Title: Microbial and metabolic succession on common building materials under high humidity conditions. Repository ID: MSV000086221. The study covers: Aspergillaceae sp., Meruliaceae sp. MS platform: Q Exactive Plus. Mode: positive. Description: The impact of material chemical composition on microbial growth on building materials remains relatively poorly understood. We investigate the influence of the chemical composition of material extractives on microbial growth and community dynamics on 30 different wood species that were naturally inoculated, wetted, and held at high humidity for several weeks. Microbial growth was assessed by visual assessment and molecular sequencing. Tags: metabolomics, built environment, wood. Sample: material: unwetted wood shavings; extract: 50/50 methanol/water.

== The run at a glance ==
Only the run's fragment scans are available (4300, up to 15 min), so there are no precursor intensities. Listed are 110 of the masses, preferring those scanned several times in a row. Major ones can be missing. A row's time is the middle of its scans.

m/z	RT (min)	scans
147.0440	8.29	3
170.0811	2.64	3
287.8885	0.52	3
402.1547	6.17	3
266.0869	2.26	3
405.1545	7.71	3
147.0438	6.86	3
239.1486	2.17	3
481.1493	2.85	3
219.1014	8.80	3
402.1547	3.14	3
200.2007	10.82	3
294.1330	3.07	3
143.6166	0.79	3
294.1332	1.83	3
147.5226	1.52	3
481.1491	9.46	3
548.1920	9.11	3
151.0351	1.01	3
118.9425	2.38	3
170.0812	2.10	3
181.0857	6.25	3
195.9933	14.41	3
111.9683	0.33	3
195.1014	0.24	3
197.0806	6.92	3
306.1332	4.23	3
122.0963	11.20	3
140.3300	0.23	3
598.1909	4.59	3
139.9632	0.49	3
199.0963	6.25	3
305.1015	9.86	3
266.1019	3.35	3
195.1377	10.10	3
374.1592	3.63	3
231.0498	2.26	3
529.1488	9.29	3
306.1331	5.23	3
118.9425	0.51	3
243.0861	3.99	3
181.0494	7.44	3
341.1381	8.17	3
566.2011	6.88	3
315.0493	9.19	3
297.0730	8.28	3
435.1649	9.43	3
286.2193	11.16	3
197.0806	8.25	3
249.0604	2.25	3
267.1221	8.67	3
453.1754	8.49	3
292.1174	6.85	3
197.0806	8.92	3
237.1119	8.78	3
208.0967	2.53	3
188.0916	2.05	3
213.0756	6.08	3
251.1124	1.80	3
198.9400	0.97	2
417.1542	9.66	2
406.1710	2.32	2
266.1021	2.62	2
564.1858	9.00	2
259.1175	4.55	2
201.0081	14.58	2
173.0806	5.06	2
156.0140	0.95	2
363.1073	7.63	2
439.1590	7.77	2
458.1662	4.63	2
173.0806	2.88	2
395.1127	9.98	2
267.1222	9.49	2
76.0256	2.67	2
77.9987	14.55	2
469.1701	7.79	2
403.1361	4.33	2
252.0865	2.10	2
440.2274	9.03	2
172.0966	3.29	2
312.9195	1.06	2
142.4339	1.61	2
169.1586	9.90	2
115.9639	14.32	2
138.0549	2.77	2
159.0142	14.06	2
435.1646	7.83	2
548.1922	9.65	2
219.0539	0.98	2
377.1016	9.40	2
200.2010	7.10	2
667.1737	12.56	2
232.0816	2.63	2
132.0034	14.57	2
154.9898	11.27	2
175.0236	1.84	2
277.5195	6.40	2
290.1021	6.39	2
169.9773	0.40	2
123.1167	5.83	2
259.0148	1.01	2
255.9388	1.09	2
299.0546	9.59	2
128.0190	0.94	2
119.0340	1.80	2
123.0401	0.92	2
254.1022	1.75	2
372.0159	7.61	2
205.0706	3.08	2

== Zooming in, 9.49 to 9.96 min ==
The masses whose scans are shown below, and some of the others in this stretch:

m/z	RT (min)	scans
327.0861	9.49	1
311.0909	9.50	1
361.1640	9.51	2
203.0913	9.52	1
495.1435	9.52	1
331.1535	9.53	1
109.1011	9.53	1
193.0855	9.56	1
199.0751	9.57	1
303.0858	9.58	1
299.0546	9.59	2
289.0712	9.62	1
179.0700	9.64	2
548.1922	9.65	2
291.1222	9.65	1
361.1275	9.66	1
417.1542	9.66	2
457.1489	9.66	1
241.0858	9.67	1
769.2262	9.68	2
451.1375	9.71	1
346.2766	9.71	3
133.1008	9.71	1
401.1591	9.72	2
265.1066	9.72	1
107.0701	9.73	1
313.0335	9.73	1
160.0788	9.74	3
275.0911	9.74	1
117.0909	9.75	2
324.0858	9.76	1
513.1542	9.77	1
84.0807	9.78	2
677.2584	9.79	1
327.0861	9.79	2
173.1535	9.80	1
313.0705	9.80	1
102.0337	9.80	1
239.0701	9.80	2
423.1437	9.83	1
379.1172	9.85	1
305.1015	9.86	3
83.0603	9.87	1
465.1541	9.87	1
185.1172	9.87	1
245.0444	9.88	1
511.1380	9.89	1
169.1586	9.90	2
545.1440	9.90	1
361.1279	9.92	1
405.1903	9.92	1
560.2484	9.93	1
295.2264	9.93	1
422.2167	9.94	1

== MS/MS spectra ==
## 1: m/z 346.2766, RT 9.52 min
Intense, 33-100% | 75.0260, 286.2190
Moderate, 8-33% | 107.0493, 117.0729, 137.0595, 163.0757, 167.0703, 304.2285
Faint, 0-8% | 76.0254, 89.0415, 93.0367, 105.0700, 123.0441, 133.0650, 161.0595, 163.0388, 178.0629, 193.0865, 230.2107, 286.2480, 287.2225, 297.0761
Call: Precursor loses C3H6 to 304.2285. Small ions: 137.0595 C8H9O2+, 107.0493 C7H7O+. Ranked ion formulas (unconfirmed): C19H40NO2S+, score 0.08.

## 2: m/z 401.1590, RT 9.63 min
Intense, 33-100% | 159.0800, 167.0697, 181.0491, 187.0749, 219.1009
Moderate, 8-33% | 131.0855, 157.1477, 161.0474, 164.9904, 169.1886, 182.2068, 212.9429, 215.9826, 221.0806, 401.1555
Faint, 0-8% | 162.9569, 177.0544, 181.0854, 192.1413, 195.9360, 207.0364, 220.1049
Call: Composition C22H25O7+; not identified further.
Peaks:
131.0855 C10H11+
159.0800 C11H11O+
167.0697 C9H11O3+
177.0544 C10H9O3+
181.0491 C9H9O4+
181.0854 C10H13O3+
187.0749 C12H11O2+
219.1009 C13H15O3+
221.0806 C12H13O4+
401.1555 C22H25O7+ precursor

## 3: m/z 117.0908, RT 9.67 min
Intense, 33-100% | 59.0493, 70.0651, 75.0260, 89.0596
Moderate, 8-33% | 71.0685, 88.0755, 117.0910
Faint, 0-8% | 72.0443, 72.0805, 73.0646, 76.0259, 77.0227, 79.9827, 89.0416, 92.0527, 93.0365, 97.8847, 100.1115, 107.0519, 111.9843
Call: Precursor loses C2H4 to 89.0596. Small ions: 89.0596 C4H9O2+, 88.0755 C4H10NO+, 73.0646 C4H9O+, 72.0805 C4H10N+, 72.0443 C3H6NO+, 70.0651 C4H8N+, 59.0493 C3H7O+.

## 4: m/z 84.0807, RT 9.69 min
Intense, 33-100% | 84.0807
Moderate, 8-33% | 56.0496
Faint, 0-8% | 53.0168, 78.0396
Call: Ion C5H10N+, likely [M+H]+ of C5H9N; structure open.
Ranked candidates for C5H9N [M+H]+:
Pentanenitrile, CCCCC#N (13%)
2-Methylbutyronitrile, CCC(C)C#N (8%)
1-methyl-1-azaspiro[2.2]pentane, CN1CC12CC2 (3%)
something else (76%)
Peaks:
56.0496 C3H6N+ (loss of C2H4)
84.0807 C5H10N+ precursor

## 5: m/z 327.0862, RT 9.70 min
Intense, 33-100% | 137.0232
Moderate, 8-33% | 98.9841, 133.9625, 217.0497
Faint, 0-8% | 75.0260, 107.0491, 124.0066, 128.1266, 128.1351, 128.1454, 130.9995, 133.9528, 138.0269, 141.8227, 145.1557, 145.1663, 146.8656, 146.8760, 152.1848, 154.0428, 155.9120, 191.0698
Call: Tentative composition C18H15O6+. Another ion of the same compound would help confirm this.
Peaks:
107.0491 C7H7O+
137.0232 C7H5O3+
217.0497 C12H9O4+

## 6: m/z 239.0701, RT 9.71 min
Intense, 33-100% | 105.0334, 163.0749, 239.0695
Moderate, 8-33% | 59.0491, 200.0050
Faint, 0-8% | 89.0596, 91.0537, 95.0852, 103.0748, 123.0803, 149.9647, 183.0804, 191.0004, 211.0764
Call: Composition C15H11O3+; not identified further. Possibly formed in the source.

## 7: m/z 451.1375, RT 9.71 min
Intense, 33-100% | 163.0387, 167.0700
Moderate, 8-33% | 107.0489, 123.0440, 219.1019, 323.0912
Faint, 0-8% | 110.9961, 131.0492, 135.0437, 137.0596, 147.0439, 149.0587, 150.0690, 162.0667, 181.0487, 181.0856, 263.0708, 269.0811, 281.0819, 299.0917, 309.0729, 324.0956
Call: Small ions: 137.0596 C8H9O2+, 123.0440 C7H7O2+, 107.0489 C7H7O+. Ranked ion formulas (unconfirmed): C19H24N4O7P+, score 0.11.

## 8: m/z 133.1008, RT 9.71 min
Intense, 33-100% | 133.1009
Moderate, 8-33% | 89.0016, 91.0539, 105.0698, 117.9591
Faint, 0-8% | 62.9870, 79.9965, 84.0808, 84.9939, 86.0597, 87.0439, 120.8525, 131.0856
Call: Composition C10H13+; not identified further. Possibly formed in the source.
Peaks:
91.0539 C7H7+ (loss of C3H6)
105.0698 C8H9+ (loss of C2H4)
133.1009 C10H13+ precursor

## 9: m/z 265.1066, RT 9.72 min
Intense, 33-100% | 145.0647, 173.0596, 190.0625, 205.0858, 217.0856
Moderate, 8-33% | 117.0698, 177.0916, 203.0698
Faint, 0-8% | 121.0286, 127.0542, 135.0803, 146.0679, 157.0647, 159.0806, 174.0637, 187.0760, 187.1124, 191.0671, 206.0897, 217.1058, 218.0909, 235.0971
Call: Composition C14H17O5+; not identified further.
Peaks:
117.0698 C9H9+
145.0647 C10H9O+
159.0806 C11H11O+
173.0596 C11H9O2+ (loss of C3H8O3)
177.0916 C11H13O2+ (loss of C3H4O3)
190.0625 C11H10O3+•
203.0698 C12H11O3+ (loss of C2H6O2)
205.0858 C12H13O3+ (loss of C2H4O2)
217.0856 C13H13O3+ (loss of CH4O2)

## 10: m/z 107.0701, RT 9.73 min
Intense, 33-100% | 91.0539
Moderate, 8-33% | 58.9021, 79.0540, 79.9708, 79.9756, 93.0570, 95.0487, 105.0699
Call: Composition C4H11O3+; not identified further. A better scan would help confirm this.

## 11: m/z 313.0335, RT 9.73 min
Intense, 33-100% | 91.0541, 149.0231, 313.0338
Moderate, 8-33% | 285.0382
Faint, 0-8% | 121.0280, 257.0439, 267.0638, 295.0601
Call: Precursor loses CO to 285.0382. Ranked ion formulas (unconfirmed): C16H9O7+, score 0.58; C11H10ClN4O5+, score 0.16. Assuming C16H9O7+: fragments: 285.0382 C15H9O6+, 257.0439 C14H9O5+, 149.0231 C8H5O3+.

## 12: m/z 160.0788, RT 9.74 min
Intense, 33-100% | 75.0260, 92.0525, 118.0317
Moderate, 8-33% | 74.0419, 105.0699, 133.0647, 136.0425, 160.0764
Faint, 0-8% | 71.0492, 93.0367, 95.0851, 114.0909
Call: Tentative composition C7H14NOS+.
Peaks:
75.0260 C3H7S+ (loss of C4H7NO)
92.0525 C3H10NS+ (loss of C4H4O)
93.0367 C3H9OS+ (loss of C4H5N)
95.0851 C7H11+ (loss of H3NOS)
114.0909 C6H12NO+ (loss of CH2S)
118.0317 C4H8NOS+ (loss of C3H6)

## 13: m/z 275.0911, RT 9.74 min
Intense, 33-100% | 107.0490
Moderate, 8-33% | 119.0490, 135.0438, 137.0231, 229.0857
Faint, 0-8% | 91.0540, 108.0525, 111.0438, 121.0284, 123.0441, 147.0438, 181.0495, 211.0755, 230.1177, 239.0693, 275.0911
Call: [M+H]+ of C15H14O5; a weak lead is 4,2',4',alpha-Tetrahydroxydihydrochalcone, O=C(c1ccc(O)cc1O)C(O)Cc1ccc(O)cc1 or something close to it.
Ranked candidates for C15H14O5 [M+H]+:
4,2',4',alpha-Tetrahydroxydihydrochalcone, O=C(c1ccc(O)cc1O)C(O)Cc1ccc(O)cc1 (35%)
something else (65%)
Peaks:
107.0490 C7H7O+
111.0438 C6H7O2+
119.0490 C8H7O+
121.0284 C7H5O2+
123.0441 C7H7O2+
135.0438 C8H7O2+
137.0231 C7H5O3+
147.0438 C9H7O2+
181.0495 C9H9O4+ (loss of C6H6O)
229.0857 C14H13O3+ (loss of CH2O2)
239.0693 C15H11O3+ (loss of 2 H2O)
275.0911 C15H15O5+ precursor

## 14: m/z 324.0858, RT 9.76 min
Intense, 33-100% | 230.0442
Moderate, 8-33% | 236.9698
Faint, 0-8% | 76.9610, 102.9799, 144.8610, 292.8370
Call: Ranked ion formulas (unconfirmed): C18H14NO5+, score 0.18.

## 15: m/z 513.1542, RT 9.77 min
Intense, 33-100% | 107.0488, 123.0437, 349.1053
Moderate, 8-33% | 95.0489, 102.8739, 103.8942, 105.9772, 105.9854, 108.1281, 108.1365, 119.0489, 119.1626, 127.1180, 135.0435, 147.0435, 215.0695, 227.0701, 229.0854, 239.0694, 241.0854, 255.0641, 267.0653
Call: Ion C30H25O8+, likely [M+H]+ of C30H24O8; structure open.
Peaks:
95.0489 C6H7O+
107.0488 C7H7O+
119.0489 C8H7O+
123.0437 C7H7O2+
135.0435 C8H7O2+
147.0435 C9H7O2+
215.0695 C13H11O3+
227.0701 C14H11O3+
229.0854 C14H13O3+
239.0694 C15H11O3+
241.0854 C15H13O3+
255.0641 C15H11O4+
267.0653 C16H11O4+
349.1053 C21H17O5+

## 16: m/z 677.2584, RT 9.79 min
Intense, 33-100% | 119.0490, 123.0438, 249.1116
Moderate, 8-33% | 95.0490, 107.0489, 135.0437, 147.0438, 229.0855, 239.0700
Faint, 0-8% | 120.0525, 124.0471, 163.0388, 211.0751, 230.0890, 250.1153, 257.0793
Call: Small ions: 123.0438 C7H7O2+, 107.0489 C7H7O+, 95.0490 C6H7O+.

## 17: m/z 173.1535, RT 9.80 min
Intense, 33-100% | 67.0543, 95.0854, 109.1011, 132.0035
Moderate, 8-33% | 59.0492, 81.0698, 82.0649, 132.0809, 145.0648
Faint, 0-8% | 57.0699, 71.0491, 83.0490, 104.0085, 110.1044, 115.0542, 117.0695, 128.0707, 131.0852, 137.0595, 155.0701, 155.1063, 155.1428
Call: Ion C10H21O2+, likely [M+H]+ of C10H20O2; structure open.
Ranked candidates for C10H20O2 [M+H]+:
Terpin, CC1(O)CCC(C(C)(C)O)CC1 (7%)
P-Menthane-3,8-diol, CC1CCC(C(C)(C)O)C(O)C1 (3%)
something else (90%)
Peaks:
57.0699 C4H9+
59.0492 C3H7O+
67.0543 C5H7+
71.0491 C4H7O+
81.0698 C6H9+
83.0490 C5H7O+
95.0854 C7H11+
109.1011 C8H13+
155.1428 C10H19O+ (loss of H2O)

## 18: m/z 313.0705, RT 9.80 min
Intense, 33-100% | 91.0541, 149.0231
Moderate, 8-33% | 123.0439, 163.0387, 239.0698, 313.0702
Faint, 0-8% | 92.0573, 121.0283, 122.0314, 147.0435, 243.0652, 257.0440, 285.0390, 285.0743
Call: Composition C17H13O6+; not identified further. Another ion of the same compound would help confirm this.
Peaks:
91.0541 C7H7+
121.0283 C7H5O2+
123.0439 C7H7O2+
149.0231 C8H5O3+
163.0387 C9H7O3+
239.0698 C15H11O3+ (loss of C2H2O3)
243.0652 C14H11O4+ (loss of C3H2O2)
285.0390 C15H9O6+ (loss of C2H4)
313.0702 C17H13O6+ precursor

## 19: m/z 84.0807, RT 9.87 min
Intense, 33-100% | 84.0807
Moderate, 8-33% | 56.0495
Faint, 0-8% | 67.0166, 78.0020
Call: Ion C5H10N+, likely [M+H]+ of C5H9N; structure open.
Ranked candidates for C5H9N [M+H]+:
Pentanenitrile, CCCCC#N (13%)
2-Methylbutyronitrile, CCC(C)C#N (9%)
1-methyl-1-azaspiro[2.2]pentane, CN1CC12CC2 (3%)
something else (75%)
Peaks:
56.0495 C3H6N+ (loss of C2H4)
84.0807 C5H10N+ precursor

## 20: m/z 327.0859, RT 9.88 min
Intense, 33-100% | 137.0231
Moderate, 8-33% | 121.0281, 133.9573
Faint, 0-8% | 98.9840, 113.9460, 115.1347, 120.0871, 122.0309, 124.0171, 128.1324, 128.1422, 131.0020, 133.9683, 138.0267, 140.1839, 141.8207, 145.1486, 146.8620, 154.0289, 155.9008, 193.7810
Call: Tentative composition C18H15O6+.
Peaks:
121.0281 C7H5O2+
137.0231 C7H5O3+

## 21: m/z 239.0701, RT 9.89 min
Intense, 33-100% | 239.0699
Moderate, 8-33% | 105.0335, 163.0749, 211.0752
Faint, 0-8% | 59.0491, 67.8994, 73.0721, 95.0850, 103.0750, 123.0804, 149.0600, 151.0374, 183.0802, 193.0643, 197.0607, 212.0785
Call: Composition C15H11O3+; not identified further.
Peaks:
105.0335 C7H5O+
183.0802 C13H11O+ (loss of C2O2)
193.0643 C14H9O+ (loss of CH2O2)
211.0752 C14H11O2+ (loss of CO)
239.0699 C15H11O3+ precursor

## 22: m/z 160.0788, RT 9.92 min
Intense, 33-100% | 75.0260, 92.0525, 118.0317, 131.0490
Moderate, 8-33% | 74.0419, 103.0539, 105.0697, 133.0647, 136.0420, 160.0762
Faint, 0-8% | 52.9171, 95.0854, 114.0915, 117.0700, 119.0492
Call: Tentative composition C7H14NOS+.
Peaks:
75.0260 C3H7S+ (loss of C4H7NO)
92.0525 C3H10NS+ (loss of C4H4O)
95.0854 C7H11+ (loss of H3NOS)
114.0915 C6H12NO+ (loss of CH2S)
118.0317 C4H8NOS+ (loss of C3H6)

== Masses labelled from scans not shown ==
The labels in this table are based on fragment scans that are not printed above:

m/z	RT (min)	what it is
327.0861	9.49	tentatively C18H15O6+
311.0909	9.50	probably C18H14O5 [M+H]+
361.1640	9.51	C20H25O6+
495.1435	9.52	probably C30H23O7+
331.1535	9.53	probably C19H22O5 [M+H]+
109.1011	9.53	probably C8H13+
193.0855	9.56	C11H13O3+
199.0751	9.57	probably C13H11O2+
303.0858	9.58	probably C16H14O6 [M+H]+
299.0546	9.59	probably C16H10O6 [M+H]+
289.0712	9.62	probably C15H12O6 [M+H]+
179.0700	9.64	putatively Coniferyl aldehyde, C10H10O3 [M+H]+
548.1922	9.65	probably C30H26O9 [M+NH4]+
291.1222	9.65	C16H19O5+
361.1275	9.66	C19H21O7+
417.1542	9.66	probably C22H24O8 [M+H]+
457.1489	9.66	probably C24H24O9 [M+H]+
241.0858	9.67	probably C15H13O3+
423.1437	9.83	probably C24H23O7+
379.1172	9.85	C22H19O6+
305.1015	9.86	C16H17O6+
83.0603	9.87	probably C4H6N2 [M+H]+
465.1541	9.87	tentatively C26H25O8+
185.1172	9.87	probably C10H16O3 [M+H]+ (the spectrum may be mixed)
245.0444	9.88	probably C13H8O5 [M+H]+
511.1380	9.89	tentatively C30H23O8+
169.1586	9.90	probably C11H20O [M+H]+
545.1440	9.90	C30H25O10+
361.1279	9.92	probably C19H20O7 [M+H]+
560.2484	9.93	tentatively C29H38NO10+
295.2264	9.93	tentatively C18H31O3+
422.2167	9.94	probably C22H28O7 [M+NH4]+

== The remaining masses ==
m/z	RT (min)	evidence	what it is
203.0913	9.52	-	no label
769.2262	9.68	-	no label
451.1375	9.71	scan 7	no label
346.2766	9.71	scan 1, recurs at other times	no label (perhaps background, or a peak's tail)
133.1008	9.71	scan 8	probably C10H13+
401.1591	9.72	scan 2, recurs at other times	C22H25O7+ (perhaps background, or a peak's tail)
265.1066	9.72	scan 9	C14H17O5+
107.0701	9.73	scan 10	probably C4H11O3+
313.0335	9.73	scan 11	no label
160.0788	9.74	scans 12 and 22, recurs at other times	tentatively C7H14NOS+ (perhaps background, or a peak's tail)
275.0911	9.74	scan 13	tentatively 4,2',4',alpha-Tetrahydroxydihydrochalcone or an isomer, C15H14O5 [M+H]+
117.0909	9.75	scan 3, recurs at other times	no label (perhaps background, or a peak's tail)
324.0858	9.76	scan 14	no label
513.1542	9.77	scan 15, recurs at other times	probably C30H24O8 [M+H]+ (perhaps background, or a peak's tail)
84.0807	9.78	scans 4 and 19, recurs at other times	probably C5H9N [M+H]+ (perhaps background, or a peak's tail)
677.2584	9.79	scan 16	no label
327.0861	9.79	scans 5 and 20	tentatively C18H15O6+
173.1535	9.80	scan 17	probably C10H20O2 [M+H]+
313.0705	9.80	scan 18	probably C17H13O6+
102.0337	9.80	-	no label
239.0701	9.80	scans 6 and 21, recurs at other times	probably C15H11O3+ (perhaps background, or a peak's tail)
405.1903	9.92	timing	probably [M+H]+ of the molecule that gives 422.2167 (C22H28O7)

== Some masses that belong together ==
- At 9.94 min, 2 masses probably come from one molecule, C22H28O7: 422.2167 [M+NH4]+ and 405.1903 [M+H]+.